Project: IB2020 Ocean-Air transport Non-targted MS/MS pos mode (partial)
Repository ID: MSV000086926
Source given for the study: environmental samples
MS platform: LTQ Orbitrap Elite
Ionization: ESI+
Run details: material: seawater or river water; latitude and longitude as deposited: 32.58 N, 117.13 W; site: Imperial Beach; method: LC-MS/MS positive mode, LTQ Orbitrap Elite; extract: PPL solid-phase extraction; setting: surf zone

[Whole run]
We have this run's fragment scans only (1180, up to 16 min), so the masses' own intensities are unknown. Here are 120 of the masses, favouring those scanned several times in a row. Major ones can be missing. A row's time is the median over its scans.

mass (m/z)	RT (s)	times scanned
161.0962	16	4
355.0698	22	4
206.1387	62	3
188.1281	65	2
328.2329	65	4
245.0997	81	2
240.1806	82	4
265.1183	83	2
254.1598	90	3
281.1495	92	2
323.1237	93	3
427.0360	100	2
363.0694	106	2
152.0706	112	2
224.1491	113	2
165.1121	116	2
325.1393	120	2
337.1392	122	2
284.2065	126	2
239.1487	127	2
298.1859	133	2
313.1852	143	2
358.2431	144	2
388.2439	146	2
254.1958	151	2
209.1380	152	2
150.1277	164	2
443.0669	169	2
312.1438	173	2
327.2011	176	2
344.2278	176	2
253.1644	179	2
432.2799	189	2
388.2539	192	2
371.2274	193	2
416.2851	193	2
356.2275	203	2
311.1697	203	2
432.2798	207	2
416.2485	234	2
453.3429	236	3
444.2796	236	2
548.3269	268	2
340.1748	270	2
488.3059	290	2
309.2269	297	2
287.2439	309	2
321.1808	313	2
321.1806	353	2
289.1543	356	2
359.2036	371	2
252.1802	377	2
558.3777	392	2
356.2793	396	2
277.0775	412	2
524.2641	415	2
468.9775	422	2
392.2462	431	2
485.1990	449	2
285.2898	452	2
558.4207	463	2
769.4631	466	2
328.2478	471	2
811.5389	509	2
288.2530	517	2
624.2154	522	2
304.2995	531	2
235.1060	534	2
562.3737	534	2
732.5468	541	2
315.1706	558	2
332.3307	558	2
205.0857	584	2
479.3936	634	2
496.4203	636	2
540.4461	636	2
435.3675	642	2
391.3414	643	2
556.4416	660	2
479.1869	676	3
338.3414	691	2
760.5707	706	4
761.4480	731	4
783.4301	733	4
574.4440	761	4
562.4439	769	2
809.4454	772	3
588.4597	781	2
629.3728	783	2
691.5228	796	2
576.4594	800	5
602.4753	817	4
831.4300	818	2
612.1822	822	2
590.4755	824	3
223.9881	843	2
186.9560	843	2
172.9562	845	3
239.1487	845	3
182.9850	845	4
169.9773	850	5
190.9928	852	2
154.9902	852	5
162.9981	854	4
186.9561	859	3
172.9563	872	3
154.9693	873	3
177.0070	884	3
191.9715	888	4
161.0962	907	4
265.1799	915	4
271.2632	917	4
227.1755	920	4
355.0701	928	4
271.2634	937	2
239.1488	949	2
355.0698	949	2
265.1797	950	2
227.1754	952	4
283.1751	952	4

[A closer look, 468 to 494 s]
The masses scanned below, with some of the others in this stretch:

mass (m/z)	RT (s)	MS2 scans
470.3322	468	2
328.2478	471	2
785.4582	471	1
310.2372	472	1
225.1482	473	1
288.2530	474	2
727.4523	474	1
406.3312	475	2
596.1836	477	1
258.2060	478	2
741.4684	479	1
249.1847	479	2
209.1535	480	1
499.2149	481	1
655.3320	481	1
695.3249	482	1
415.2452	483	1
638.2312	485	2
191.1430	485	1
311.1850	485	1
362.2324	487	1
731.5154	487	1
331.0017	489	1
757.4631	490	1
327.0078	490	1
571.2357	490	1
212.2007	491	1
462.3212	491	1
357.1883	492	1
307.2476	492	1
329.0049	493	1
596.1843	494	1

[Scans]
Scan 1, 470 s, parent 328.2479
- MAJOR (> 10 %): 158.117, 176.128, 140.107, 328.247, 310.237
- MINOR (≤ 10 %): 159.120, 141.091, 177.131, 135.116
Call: [M+H]+ of C18H33NO4; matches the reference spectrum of CC(C)CC1NC(=O)CCCCCCCC(C)OC(=O)CC1O.
Fragment ions:
- 135.116 C10H15+
- 140.107 C8H14NO+
- 158.117 C8H16NO2+
- 176.128 C8H18NO3+
- 310.237 C18H32NO3+ (loss of H2O)
- 328.247 C18H34NO4+ (precursor)

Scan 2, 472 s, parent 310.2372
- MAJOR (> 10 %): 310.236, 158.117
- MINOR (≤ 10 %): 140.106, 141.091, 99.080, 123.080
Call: Comes out with scan 1, and the two masses fit one molecule, C18H33NO4, as [M+H]+ there and [M+H-H2O]+ here. So this ion is probably C18H32NO3+.
Fragment ions:
- 99.080 C6H11O+
- 123.080 C8H11O+
- 140.106 C8H14NO+
- 141.091 C8H13O2+
- 158.117 C8H16NO2+
- 310.236 C18H32NO3+ (precursor)

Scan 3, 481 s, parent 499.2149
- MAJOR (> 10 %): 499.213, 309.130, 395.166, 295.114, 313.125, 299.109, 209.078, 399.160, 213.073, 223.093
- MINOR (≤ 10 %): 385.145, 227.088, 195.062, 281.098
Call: Likely formula C22H36O11 ([M+Na]+, ion C22H36NaO11+). (p = 0.99).
Fragment ions:
- 195.062 C8H12NaO4+
- 209.078 C9H14NaO4+
- 213.073 C8H14NaO5+
- 223.093 C10H16NaO4+
- 227.088 C9H16NaO5+
- 281.098 C12H18NaO6+
- 295.114 C13H20NaO6+
- 299.109 C12H20NaO7+
- 309.130 C14H22NaO6+
- 313.125 C13H22NaO7+
- 385.145 C16H26NaO9+
- 395.166 C18H28NaO8+
- 399.160 C17H28NaO9+
- 499.213 C22H36NaO11+ (precursor)

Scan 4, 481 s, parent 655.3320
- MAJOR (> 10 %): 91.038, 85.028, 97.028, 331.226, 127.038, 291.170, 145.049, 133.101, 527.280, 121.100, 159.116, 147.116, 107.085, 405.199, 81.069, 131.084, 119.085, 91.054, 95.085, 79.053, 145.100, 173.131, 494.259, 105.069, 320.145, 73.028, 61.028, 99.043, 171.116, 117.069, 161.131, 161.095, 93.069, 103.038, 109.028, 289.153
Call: Best ion formula, uncertain: C33H51O13+.
Fragment ions:
- 61.028 C2H5O2+
- 73.028 C3H5O2+
- 79.053 C6H7+
- 81.069 C6H9+
- 85.028 C4H5O2+
- 91.038 C3H7O3+
- 91.054 C7H7+
- 93.069 C7H9+
- 95.085 C7H11+
- 97.028 C5H5O2+
- 99.043 C5H7O2+
- 103.038 C4H7O3+
- 105.069 C8H9+
- 107.085 C8H11+
- 109.028 C6H5O2+
- 117.069 C9H9+
- 119.085 C9H11+
- 121.100 C9H13+
- 127.038 C6H7O3+
- 131.084 C10H11+
- 133.101 C10H13+
- 145.049 C6H9O4+
- 145.100 C11H13+
- 147.116 C11H15+
- 159.116 C12H15+
- 161.095 C11H13O+
- 161.131 C12H17+
- 171.116 C13H15+
- 173.131 C13H17+
- 331.226 C21H31O3+

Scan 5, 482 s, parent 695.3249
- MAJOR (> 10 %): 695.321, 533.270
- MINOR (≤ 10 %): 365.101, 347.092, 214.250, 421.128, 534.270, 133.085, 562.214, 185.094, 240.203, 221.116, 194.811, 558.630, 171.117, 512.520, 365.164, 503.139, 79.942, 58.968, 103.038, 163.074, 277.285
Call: Best ion formula, uncertain: C33H52NaO14+.
Fragment ions:
- 103.038 C4H7O3+
- 133.085 C6H13O3+
- 185.094 C13H13O+
- 221.116 C13H17O3+
- 365.101 C21H17O6+
- 533.270 C27H42NaO9+
- 695.321 C33H52NaO14+ (precursor)

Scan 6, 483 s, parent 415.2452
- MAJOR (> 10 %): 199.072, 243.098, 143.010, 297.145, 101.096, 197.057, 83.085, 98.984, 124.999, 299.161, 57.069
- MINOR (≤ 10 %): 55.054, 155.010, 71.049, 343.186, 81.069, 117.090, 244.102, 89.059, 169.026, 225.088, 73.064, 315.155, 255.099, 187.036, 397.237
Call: Likely formula C18H39O8P ([M+H]+, ion C18H40O8P+). (p = 0.97). Likely class: Organic phosphoric acids and derivatives.
Fragment ions:
- 55.054 C4H7+
- 57.069 C4H9+
- 71.049 C4H7O+
- 73.064 C4H9O+
- 81.069 C6H9+
- 83.085 C6H11+
- 89.059 C4H9O2+
- 98.984 H4O4P+
- 101.096 C6H13O+
- 117.090 C6H13O2+
- 124.999 C2H6O4P+
- 143.010 C2H8O5P+
- 155.010 C3H8O5P+
- 169.026 C4H10O5P+
- 187.036 C4H12O6P+
- 197.057 C6H14O5P+
- 199.072 C6H16O5P+
- 225.088 C8H18O5P+
- 243.098 C8H20O6P+
- 255.099 C9H20O6P+
- 297.145 C12H26O6P+
- 299.161 C12H28O6P+
- 315.155 C12H28O7P+
- 343.186 C14H32O7P+ (loss of C4H8O)

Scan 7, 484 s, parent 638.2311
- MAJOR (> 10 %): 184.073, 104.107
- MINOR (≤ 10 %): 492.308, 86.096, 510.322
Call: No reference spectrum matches. Ranked ion formulas (unconfirmed): C30H37N3NaO11+ 0.27. Small ions: 104.107 C5H14NO+. Commonly read as 104.107 (choline), though other structures fit.

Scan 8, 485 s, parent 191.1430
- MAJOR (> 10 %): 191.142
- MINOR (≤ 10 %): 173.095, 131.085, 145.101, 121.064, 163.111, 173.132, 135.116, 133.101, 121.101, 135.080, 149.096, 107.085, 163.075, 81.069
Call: Ion formula C13H19O+; adduct and structure open. (p = 0.99).
Fragment ions:
- 81.069 C6H9+
- 107.085 C8H11+ (loss of C5H8O)
- 121.064 C8H9O+ (loss of C5H10)
- 121.101 C9H13+ (loss of C4H6O)
- 131.085 C10H11+ (loss of C3H8O)
- 133.101 C10H13+ (loss of C3H6O)
- 135.080 C9H11O+ (loss of C4H8)
- 135.116 C10H15+ (loss of C3H4O)
- 145.101 C11H13+ (loss of C2H6O)
- 149.096 C10H13O+ (loss of C3H6)
- 163.111 C11H15O+ (loss of C2H4)
- 173.132 C13H17+ (loss of H2O)
- 191.142 C13H19O+ (precursor)

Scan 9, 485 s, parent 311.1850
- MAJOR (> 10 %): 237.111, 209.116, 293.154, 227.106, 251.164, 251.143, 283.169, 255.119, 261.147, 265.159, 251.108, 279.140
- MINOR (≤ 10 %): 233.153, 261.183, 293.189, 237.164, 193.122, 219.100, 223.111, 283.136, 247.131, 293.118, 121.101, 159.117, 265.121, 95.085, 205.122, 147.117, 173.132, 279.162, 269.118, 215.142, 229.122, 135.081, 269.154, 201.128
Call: Best ion formula, uncertain: C17H27O5+. (p = 0.80).
Fragment ions:
- 95.085 C7H11+
- 121.101 C9H13+
- 135.081 C9H11O+
- 147.117 C11H15+
- 159.117 C12H15+
- 173.132 C13H17+
- 193.122 C12H17O2+
- 205.122 C13H17O2+
- 209.116 C12H17O3+
- 215.142 C15H19O+
- 223.111 C16H15O+
- 227.106 C15H15O2+
- 229.122 C15H17O2+
- 233.153 C15H21O2+ (loss of C2H6O3)
- 237.111 C13H17O4+ (loss of C4H10O)
- 261.147 C16H21O3+

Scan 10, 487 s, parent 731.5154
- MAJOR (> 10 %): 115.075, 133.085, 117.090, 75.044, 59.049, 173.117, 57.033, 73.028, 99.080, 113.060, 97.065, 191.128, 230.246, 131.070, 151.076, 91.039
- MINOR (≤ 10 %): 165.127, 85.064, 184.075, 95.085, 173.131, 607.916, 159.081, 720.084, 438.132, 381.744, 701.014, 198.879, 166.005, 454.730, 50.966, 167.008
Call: Best ion formula, uncertain: C36H75O14+. (p = 0.73).
Fragment ions:
- 57.033 C3H5O+
- 59.049 C3H7O+
- 73.028 C3H5O2+
- 75.044 C3H7O2+
- 85.064 C5H9O+
- 91.039 C3H7O3+
- 95.085 C7H11+
- 97.065 C6H9O+
- 99.080 C6H11O+
- 113.060 C6H9O2+
- 115.075 C6H11O2+
- 117.090 C6H13O2+
- 131.070 C6H11O3+
- 133.085 C6H13O3+
- 159.081 C11H11O+
- 165.127 C11H17O+
- 173.117 C9H17O3+
- 173.131 C13H17+

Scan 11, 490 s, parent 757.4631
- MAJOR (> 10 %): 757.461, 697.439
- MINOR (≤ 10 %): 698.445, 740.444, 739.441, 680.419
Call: Best ion formula, uncertain: C42H65N2O10+. A better scan would help confirm this. (p = 0.86).
Fragment ions:
- 697.439 C40H61N2O8+ (loss of C2H4O2)
- 698.445 C40H62N2O8+•
- 757.461 C42H65N2O10+ (precursor)

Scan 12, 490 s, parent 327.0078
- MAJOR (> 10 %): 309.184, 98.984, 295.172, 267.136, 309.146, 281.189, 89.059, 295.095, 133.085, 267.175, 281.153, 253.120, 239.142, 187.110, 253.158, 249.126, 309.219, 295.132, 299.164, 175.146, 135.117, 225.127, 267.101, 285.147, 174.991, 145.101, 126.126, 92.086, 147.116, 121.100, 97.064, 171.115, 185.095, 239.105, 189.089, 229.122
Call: Ion formula C9H19Cl3O4P+; adduct and structure open. A better scan would help confirm this.

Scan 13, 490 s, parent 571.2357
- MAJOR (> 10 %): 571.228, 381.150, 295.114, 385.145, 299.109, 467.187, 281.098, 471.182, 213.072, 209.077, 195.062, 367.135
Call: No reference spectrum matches. Ranked ion formulas (unconfirmed): C25H40NaO13+ 0.36.

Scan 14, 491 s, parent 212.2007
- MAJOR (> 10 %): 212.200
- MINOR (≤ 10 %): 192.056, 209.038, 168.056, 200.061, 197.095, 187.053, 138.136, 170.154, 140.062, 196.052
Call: Best ion formula, uncertain: C13H26NO+. A better scan would help confirm this.

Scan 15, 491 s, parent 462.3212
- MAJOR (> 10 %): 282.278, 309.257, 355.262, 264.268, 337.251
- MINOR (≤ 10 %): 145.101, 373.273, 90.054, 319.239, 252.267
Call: Likely formula C27H43NO5 ([M+H]+, ion C27H44NO5+). (p = 0.85). Likely class: Steroids and steroid derivatives.
Fragment ions:
- 90.054 C3H8NO2+
- 145.101 C11H13+
- 252.267 C17H34N+
- 264.268 C18H34N+
- 282.278 C18H36NO+
- 309.257 C23H33+
- 337.251 C24H33O+
- 355.262 C24H35O2+
- 373.273 C24H37O3+ (loss of C3H7NO2)

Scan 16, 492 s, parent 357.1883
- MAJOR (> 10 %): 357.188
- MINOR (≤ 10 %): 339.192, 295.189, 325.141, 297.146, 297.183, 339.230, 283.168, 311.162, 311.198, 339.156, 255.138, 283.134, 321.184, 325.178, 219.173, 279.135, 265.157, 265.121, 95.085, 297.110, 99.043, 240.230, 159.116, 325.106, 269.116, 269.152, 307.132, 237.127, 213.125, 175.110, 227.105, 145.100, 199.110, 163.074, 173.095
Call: Probably not a sample metabolite as such: calcium adduct ion, CaC16H33N2O2S+. (p = 0.50)

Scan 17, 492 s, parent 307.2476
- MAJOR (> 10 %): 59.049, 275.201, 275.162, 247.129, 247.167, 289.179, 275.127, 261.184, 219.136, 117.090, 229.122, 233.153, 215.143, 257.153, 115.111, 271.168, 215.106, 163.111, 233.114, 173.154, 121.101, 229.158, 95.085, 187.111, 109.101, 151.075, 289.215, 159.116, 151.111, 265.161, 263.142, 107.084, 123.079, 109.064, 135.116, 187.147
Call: Ion formula C16H35O5+; adduct and structure open. A better scan would help confirm this.

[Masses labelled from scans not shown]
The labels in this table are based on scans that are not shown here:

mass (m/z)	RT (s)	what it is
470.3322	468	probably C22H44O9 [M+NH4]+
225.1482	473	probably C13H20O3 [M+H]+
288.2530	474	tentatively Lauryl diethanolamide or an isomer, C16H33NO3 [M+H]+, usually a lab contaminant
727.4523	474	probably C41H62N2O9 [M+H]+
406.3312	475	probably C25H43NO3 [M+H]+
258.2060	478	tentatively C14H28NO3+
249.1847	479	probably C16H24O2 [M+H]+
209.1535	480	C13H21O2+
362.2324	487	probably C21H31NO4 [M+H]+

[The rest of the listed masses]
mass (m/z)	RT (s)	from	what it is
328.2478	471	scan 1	putatively CC(C)CC1NC(=O)CCCCCCCC(C)OC(=O)CC1O, C18H33NO4 [M+H]+
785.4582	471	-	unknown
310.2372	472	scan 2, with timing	probably [M+H-H2O]+ of the molecule that gives 328.2478 (putatively CC(C)CC1NC(=O)CCCCCCCC(C)OC(=O)CC1O)
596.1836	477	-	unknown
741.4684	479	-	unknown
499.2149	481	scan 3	probably C22H36O11 [M+Na]+
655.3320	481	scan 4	tentatively C33H51O13+
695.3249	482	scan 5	tentatively C33H52NaO14+
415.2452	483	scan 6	probably C18H39O8P [M+H]+
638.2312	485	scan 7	unknown
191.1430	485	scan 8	C13H19O+
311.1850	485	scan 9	tentatively C17H27O5+
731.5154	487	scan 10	tentatively C36H75O14+
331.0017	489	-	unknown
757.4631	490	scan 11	tentatively C42H65N2O10+
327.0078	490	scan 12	probably C9H19Cl3O4P+
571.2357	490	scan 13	unknown
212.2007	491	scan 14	tentatively C13H26NO+
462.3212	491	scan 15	probably C27H43NO5 [M+H]+
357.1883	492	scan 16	probably a calcium adduct ion
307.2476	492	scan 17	probably C16H35O5+
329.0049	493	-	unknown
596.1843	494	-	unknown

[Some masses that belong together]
- At 471 s, 2 masses probably come from one molecule, putatively CC(C)CC1NC(=O)CCCCCCCC(C)OC(=O)CC1O (C18H33NO4): 328.2478 [M+H]+ and 310.2372 [M+H-H2O]+.